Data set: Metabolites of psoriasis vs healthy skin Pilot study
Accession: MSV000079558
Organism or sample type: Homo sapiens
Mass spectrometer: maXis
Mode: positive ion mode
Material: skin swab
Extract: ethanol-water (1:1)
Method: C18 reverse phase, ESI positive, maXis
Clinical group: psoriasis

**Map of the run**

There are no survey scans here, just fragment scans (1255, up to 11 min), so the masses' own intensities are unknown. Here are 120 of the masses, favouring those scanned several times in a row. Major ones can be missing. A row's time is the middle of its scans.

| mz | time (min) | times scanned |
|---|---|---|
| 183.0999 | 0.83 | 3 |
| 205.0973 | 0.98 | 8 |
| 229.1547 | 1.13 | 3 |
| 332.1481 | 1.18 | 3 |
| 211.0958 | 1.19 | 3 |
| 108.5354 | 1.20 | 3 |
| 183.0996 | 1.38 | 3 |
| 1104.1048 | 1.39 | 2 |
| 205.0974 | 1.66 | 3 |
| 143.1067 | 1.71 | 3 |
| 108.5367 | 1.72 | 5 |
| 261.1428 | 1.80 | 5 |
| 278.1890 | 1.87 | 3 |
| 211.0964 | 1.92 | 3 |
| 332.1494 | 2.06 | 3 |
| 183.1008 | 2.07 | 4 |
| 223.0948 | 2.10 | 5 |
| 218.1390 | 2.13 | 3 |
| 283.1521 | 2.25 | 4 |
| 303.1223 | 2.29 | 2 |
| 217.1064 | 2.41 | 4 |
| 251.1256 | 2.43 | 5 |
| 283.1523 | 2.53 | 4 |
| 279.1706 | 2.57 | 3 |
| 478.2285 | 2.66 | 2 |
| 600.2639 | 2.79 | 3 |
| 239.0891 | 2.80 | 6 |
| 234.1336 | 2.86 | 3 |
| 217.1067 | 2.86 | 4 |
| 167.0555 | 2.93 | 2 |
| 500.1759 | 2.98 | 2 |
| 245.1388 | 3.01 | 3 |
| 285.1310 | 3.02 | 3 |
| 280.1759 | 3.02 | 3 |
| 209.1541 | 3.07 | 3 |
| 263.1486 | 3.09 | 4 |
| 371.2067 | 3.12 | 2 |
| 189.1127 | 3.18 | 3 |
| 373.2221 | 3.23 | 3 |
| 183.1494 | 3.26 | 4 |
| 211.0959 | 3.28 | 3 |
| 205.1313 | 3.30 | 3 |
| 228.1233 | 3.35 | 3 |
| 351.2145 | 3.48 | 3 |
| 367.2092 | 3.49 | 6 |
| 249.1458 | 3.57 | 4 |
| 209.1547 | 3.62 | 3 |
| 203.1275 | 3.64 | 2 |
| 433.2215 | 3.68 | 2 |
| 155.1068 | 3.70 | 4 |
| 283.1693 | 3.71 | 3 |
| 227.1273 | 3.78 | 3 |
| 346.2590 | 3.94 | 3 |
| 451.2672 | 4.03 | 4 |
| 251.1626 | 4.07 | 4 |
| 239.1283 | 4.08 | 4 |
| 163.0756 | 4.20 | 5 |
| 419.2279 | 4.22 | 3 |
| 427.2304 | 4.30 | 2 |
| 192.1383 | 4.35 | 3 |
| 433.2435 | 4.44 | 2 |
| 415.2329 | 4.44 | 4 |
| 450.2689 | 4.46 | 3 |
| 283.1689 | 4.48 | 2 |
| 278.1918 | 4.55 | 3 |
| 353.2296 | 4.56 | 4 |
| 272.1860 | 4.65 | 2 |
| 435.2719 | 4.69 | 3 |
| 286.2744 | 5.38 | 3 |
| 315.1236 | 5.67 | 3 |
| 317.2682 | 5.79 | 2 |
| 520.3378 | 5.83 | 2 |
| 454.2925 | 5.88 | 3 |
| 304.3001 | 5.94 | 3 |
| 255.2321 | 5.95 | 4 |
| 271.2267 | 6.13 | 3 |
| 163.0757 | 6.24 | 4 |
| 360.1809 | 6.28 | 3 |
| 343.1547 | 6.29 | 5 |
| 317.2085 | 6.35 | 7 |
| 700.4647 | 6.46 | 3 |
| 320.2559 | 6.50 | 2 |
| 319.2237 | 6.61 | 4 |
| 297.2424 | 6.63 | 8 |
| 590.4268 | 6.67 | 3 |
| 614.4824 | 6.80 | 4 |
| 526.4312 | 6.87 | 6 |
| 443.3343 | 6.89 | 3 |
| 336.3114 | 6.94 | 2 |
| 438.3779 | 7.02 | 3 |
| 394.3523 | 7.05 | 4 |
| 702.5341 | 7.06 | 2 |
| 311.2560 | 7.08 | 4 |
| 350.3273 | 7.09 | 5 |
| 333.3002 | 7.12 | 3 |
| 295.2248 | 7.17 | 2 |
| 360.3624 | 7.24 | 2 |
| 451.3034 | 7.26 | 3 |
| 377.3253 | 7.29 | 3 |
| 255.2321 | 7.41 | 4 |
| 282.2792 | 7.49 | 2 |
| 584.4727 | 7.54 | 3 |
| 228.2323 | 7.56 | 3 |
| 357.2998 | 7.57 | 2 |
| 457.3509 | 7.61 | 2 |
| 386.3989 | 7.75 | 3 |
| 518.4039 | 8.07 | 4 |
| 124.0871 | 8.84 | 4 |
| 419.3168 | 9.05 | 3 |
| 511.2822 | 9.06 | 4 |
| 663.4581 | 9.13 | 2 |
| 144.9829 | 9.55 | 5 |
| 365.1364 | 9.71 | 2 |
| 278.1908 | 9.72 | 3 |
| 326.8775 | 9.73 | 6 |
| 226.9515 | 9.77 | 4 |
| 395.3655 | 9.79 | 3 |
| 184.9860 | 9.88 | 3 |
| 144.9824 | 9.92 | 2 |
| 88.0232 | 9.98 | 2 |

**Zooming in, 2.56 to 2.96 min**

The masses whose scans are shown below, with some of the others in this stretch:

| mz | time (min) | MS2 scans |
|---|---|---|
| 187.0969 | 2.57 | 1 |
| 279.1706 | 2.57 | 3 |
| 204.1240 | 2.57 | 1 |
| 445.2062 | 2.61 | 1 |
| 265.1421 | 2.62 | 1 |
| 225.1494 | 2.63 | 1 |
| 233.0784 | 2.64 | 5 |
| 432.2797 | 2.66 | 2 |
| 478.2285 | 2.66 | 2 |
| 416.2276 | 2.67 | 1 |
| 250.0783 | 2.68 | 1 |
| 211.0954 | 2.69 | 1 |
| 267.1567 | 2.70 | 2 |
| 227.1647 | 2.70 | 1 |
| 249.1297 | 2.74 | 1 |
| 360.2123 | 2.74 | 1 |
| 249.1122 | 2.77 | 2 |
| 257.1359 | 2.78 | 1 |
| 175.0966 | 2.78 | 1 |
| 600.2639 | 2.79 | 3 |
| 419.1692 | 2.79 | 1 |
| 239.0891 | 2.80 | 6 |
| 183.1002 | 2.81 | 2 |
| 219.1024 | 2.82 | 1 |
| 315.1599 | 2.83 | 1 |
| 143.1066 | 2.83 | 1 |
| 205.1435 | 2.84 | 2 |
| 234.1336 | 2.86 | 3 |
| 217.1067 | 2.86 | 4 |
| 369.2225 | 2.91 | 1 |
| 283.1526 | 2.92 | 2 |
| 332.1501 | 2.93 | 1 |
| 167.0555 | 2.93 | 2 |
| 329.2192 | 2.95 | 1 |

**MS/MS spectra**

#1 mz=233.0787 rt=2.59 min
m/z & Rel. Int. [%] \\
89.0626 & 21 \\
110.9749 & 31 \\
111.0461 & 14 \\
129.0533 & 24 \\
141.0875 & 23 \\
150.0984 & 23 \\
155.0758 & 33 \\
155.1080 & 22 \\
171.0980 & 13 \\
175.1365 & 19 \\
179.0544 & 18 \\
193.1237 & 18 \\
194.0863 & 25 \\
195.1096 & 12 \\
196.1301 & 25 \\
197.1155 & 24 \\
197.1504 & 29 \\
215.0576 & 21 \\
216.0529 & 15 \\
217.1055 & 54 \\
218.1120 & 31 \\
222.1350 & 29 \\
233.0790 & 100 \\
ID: Tentative composition C11H14NaO4+. Another ion of the same compound would help confirm this. Much of the strong signal is not assigned to this ion.

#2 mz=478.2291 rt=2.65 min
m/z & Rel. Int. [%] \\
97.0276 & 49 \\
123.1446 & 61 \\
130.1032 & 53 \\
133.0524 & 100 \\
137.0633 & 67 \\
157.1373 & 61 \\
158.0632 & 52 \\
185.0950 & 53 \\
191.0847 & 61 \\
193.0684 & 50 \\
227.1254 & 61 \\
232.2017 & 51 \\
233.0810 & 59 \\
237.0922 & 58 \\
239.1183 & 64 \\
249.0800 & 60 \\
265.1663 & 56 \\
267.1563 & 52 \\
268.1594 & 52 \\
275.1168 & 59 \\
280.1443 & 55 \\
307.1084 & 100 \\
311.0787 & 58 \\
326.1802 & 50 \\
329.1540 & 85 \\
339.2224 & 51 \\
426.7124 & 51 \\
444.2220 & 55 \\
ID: The ion is C21H36NO11+. A better scan would help confirm this. Much of the strong signal is not assigned to this ion.

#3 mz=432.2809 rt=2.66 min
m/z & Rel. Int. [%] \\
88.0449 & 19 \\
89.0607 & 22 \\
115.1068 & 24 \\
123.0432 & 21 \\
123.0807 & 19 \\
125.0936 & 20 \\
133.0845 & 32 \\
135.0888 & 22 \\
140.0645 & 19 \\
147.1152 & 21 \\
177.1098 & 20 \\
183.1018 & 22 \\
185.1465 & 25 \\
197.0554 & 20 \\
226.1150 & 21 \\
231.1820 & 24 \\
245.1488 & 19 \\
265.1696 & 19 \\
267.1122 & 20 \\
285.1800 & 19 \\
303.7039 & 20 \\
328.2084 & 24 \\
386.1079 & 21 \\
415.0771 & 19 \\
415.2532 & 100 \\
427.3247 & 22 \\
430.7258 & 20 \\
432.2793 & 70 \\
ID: Tentative composition C18H42NO10+. This spectrum alone may not be enough to confirm it.

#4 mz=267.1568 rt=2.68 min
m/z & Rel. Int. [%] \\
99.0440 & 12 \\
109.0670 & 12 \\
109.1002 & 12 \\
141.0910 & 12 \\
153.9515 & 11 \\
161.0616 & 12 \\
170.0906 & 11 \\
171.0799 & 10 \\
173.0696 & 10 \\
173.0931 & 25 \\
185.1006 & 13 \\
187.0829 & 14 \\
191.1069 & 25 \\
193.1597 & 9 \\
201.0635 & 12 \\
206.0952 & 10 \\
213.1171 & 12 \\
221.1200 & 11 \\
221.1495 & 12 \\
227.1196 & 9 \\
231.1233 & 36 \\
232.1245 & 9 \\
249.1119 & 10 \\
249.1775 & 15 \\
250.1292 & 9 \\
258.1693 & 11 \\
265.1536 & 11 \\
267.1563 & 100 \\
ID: Neutral losses: NH3 to 250.1292. Fragments with one fitting formula: 141.0910 C8H13O2+, 99.0440 C5H7O2+. No confident formula. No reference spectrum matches.

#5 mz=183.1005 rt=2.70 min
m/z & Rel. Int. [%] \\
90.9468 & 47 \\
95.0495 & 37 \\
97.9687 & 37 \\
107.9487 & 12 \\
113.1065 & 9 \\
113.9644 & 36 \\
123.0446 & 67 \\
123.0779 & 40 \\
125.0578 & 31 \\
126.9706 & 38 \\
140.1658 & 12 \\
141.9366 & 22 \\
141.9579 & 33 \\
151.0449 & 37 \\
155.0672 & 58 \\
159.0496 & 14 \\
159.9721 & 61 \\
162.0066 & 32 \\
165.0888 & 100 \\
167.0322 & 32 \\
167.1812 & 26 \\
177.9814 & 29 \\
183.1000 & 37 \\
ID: Neutral losses: H2O to 165.0888. Fragments with one fitting formula: 123.0446 C7H7O2+, 95.0495 C6H7O+. No confident formula. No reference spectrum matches.

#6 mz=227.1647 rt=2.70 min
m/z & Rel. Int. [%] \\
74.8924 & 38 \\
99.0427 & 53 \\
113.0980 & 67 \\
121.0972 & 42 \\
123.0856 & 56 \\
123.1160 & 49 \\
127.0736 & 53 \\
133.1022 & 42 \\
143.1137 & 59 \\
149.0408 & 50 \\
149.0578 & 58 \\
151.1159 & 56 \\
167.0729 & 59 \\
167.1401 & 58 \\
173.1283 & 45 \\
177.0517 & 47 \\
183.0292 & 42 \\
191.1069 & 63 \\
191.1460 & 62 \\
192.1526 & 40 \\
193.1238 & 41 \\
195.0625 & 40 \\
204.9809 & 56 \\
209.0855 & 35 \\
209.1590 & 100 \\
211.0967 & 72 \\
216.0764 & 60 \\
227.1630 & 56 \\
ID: Tentative composition C13H23O3+. A better scan would help confirm this. Much of the strong signal is not assigned to this ion.

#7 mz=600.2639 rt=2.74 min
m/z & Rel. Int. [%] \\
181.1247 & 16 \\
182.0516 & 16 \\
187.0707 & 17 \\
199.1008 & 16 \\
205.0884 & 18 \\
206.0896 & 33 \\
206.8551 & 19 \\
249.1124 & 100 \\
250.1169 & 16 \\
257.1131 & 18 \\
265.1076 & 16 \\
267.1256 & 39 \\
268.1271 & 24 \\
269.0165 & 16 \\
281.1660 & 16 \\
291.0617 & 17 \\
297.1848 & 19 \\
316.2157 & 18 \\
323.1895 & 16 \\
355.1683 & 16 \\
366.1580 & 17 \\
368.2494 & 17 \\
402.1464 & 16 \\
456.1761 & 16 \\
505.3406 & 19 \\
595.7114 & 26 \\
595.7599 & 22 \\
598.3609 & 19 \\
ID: Tentative composition C28H42NO13+. A better scan would help confirm this.

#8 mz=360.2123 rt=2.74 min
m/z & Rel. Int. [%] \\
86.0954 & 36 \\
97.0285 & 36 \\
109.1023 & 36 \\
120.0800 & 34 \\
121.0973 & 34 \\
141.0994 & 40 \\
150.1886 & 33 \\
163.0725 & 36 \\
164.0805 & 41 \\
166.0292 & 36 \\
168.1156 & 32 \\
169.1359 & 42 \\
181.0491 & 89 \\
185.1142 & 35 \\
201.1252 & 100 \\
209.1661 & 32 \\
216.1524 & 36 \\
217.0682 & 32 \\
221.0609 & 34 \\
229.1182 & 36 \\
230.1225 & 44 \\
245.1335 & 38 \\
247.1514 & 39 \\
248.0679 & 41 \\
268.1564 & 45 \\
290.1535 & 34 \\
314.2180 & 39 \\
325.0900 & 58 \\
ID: Fragments with one fitting formula: 121.0973 C4H13N2O2+, 97.0285 C5H5O2+. No confident formula. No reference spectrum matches.

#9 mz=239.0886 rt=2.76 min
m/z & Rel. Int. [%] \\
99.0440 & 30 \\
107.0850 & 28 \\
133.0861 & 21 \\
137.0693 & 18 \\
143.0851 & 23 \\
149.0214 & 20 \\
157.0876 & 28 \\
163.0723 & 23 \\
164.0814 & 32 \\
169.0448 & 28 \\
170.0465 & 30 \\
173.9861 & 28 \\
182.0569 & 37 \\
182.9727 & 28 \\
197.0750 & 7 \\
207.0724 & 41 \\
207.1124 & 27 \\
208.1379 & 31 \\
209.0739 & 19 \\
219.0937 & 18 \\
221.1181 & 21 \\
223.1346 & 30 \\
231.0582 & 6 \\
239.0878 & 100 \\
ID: Fragments with one fitting formula: 133.0861 C6H13O3+, 107.0850 C8H11+, 99.0440 C5H7O2+. Often a marker: 133.0861 (polyethylene glycol unit); isomers are possible. No confident formula. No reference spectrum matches.

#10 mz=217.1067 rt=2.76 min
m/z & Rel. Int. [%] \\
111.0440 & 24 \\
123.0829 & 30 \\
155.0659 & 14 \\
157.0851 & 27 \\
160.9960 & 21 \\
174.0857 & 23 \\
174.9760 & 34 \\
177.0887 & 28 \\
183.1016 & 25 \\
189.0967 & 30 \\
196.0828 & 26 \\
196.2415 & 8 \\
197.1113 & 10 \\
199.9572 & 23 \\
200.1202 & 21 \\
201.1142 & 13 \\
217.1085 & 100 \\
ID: Neutral losses: C2H4O2 to 157.0851. Fragments with one fitting formula: 111.0440 C6H7O2+. No confident formula. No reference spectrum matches.

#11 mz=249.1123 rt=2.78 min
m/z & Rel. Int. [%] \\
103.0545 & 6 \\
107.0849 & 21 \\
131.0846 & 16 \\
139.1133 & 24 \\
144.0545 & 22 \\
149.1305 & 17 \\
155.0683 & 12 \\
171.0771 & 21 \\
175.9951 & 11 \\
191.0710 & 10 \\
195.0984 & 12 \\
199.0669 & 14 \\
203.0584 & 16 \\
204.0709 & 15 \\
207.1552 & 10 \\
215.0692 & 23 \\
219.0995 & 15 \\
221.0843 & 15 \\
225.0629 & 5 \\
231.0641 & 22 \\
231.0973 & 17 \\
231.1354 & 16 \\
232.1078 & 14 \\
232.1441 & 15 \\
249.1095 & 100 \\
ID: Neutral losses: C6H10O4 to 103.0545. Fragments with one fitting formula: 107.0849 C8H11+, 103.0545 C8H7+. No confident formula. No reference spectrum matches.

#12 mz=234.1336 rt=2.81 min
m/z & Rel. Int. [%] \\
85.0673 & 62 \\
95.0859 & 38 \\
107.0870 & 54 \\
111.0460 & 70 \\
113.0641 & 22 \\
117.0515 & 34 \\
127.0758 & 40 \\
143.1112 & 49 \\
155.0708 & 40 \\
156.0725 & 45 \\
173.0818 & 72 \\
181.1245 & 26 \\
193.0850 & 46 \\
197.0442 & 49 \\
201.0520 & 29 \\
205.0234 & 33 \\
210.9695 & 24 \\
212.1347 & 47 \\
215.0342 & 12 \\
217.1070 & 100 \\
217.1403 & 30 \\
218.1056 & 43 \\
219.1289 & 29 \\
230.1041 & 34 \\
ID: [M+NH4]+ of C10H16O5; best candidate, uncertain: Lactone G (AA-DEG), O=C1CCCCC(=O)OCCOCCO1. Much of the strong signal is not assigned to this ion.

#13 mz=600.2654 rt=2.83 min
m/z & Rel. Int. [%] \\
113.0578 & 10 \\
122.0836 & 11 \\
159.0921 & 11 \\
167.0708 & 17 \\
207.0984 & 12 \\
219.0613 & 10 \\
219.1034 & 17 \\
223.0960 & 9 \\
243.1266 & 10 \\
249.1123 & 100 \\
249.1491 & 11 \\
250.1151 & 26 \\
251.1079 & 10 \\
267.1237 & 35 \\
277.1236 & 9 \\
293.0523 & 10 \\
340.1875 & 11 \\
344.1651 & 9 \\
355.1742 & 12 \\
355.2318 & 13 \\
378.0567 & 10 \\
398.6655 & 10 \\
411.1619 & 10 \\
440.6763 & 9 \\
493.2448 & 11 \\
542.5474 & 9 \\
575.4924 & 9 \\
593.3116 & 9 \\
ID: Tentatively Lyoniresinol 9'-glucoside, COc1cc(C2c3c(cc(OC)c(O)c3OC)CC(CO)C2COC2OC(CO)C(O)C(O)C2O)cc(OC)c1O or a related isomer (C28H38O13, [M+NH4]+). Confidence 0.56. Class: Lignan glycosides.
Peak formulas, by exact mass: m/z 493.2448 C26H37O9+ | m/z 355.2318 C16H35O8+ | m/z 355.1742 C18H27O7+ | m/z 340.1875 C18H28O6+• | m/z 293.0523 C13H11NO7+• | m/z 267.1237 C14H19O5+ | m/z 249.1491 C15H21O3+ | m/z 249.1123 C14H17O4+ | m/z 223.0960 C12H15O4+ | m/z 219.1034 C16H13N+• | m/z 167.0708 C9H11O3+

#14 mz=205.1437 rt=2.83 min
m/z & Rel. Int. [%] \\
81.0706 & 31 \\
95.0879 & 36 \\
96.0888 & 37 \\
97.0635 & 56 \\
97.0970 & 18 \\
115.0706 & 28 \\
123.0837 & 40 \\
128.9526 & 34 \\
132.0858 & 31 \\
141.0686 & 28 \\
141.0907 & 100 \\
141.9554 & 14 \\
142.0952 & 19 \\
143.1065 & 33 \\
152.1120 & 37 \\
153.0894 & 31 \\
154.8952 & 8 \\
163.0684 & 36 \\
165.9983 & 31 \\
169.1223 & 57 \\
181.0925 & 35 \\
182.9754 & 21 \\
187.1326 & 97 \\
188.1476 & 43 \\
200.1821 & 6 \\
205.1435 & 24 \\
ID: The ion is C10H21O4+. Much of the strong signal is not assigned to this ion.

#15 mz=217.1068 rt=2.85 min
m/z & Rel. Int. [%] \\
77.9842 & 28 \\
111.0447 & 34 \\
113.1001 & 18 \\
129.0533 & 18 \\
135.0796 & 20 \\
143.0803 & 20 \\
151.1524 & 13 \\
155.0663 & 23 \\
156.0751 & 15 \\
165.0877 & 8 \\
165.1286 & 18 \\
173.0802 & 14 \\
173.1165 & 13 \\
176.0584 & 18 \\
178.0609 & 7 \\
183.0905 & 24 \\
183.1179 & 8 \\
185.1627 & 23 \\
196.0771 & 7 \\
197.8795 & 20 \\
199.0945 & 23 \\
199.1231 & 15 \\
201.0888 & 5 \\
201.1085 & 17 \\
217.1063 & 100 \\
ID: Elutes with scan 12, and together they fit one molecule, C10H16O5, as [M+NH4]+ there and [M+H]+ here. So this ion is probably C10H17O5+.

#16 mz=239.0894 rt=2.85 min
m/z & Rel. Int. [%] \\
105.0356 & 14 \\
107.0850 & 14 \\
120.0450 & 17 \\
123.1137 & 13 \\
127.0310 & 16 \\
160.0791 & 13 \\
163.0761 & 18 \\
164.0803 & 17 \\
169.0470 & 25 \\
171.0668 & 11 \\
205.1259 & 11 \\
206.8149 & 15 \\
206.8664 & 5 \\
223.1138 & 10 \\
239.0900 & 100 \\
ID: Appears at about the same time as scan 12, and together they fit one molecule, C10H16O5, as [M+NH4]+ there and [M+Na]+ here. The ion is then C10H16NaO5+.

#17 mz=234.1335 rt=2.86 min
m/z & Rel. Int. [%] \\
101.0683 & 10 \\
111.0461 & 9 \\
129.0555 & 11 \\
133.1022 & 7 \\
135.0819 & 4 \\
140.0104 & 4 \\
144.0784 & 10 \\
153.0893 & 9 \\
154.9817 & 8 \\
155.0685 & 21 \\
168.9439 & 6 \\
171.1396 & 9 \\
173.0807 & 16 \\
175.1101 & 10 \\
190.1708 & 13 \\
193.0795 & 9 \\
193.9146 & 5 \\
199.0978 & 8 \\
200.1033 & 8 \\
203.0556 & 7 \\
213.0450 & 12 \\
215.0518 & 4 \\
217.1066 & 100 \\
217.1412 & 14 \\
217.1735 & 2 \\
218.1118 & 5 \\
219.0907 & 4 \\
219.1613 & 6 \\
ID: The ion is C10H20NO5+. Confidence 1.00.
Peak formulas, by exact mass: m/z 217.1066 C10H17O5+ (NH3 lost) | m/z 173.0807 C8H13O4+ (C2H7NO lost) | m/z 129.0555 C6H9O3+

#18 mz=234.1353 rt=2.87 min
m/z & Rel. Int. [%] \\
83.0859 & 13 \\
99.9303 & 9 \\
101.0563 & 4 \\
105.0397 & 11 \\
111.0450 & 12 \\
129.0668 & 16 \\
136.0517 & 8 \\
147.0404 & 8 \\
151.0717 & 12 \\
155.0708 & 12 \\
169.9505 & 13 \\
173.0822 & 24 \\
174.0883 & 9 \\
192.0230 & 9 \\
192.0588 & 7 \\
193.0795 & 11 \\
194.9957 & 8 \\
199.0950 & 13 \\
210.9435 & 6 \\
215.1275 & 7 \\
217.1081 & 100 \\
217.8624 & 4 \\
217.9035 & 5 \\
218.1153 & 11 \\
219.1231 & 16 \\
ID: Neutral losses: NH3 to 217.1081. Fragments with one fitting formula: 173.0822 C9H9N4+, 83.0859 C6H11+. Formula candidates: C11H16N5O+, score 0.37. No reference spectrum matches.

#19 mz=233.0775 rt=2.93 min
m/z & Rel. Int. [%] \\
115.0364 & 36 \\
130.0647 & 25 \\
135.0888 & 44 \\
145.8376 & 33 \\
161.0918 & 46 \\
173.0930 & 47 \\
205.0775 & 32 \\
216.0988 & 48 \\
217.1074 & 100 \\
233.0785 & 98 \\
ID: Fragments with one fitting formula: 161.0918 C6H13N2O3+, 130.0647 C9H8N+. Often a marker: 130.0647 (indole methylene); isomers are possible. No confident formula. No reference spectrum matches.

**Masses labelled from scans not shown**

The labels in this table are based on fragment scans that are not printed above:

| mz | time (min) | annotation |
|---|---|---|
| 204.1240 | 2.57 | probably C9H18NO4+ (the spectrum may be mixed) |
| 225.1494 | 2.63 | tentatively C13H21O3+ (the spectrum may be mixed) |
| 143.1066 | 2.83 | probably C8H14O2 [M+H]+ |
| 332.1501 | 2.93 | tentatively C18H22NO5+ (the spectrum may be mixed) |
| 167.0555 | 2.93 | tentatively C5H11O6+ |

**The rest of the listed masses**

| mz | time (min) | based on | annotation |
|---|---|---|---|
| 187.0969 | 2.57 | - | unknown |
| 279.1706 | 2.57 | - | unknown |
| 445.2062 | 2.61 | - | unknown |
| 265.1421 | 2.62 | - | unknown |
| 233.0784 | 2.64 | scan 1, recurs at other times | tentatively C11H14NaO4+ (the spectrum may be mixed) (perhaps background, or a peak's tail) |
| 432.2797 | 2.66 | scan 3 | tentatively C18H42NO10+ |
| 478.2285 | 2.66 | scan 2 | probably C21H36NO11+ (the spectrum may be mixed) |
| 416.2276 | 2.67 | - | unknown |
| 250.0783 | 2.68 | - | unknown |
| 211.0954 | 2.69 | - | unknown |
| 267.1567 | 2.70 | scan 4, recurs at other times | unknown (perhaps background, or a peak's tail) |
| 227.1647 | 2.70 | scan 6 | tentatively C13H23O3+ (the spectrum may be mixed) |
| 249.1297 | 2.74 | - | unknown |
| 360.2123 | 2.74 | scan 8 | unknown |
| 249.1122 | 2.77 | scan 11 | unknown |
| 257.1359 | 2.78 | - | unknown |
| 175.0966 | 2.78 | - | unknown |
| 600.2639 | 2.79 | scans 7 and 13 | tentatively Lyoniresinol 9'-glucoside or an isomer, C28H38O13 [M+NH4]+ |
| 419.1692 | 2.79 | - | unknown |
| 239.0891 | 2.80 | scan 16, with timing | probably [M+Na]+ of the molecule that gives 234.1336 (tentatively Lactone G (AA-DEG)), usually a lab contaminant |
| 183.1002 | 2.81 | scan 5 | unknown |
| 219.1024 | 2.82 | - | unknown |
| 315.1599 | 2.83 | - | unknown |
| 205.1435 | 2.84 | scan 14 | probably C10H21O4+ (the spectrum may be mixed) |
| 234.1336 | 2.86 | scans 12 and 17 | tentatively Lactone G (AA-DEG), C10H16O5 [M+NH4]+ (the spectrum may be mixed), usually a lab contaminant |
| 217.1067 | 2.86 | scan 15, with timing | probably [M+H]+ of the molecule that gives 234.1336 (tentatively Lactone G (AA-DEG)), usually a lab contaminant |
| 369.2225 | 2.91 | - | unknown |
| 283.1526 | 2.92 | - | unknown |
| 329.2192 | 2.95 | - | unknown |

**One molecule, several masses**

- At 2.86 min, 3 masses probably come from one molecule, tentatively Lactone G (AA-DEG) (C10H16O5), usually a lab contaminant: 234.1336 [M+NH4]+, 217.1067 [M+H]+ and 239.0891 [M+Na]+.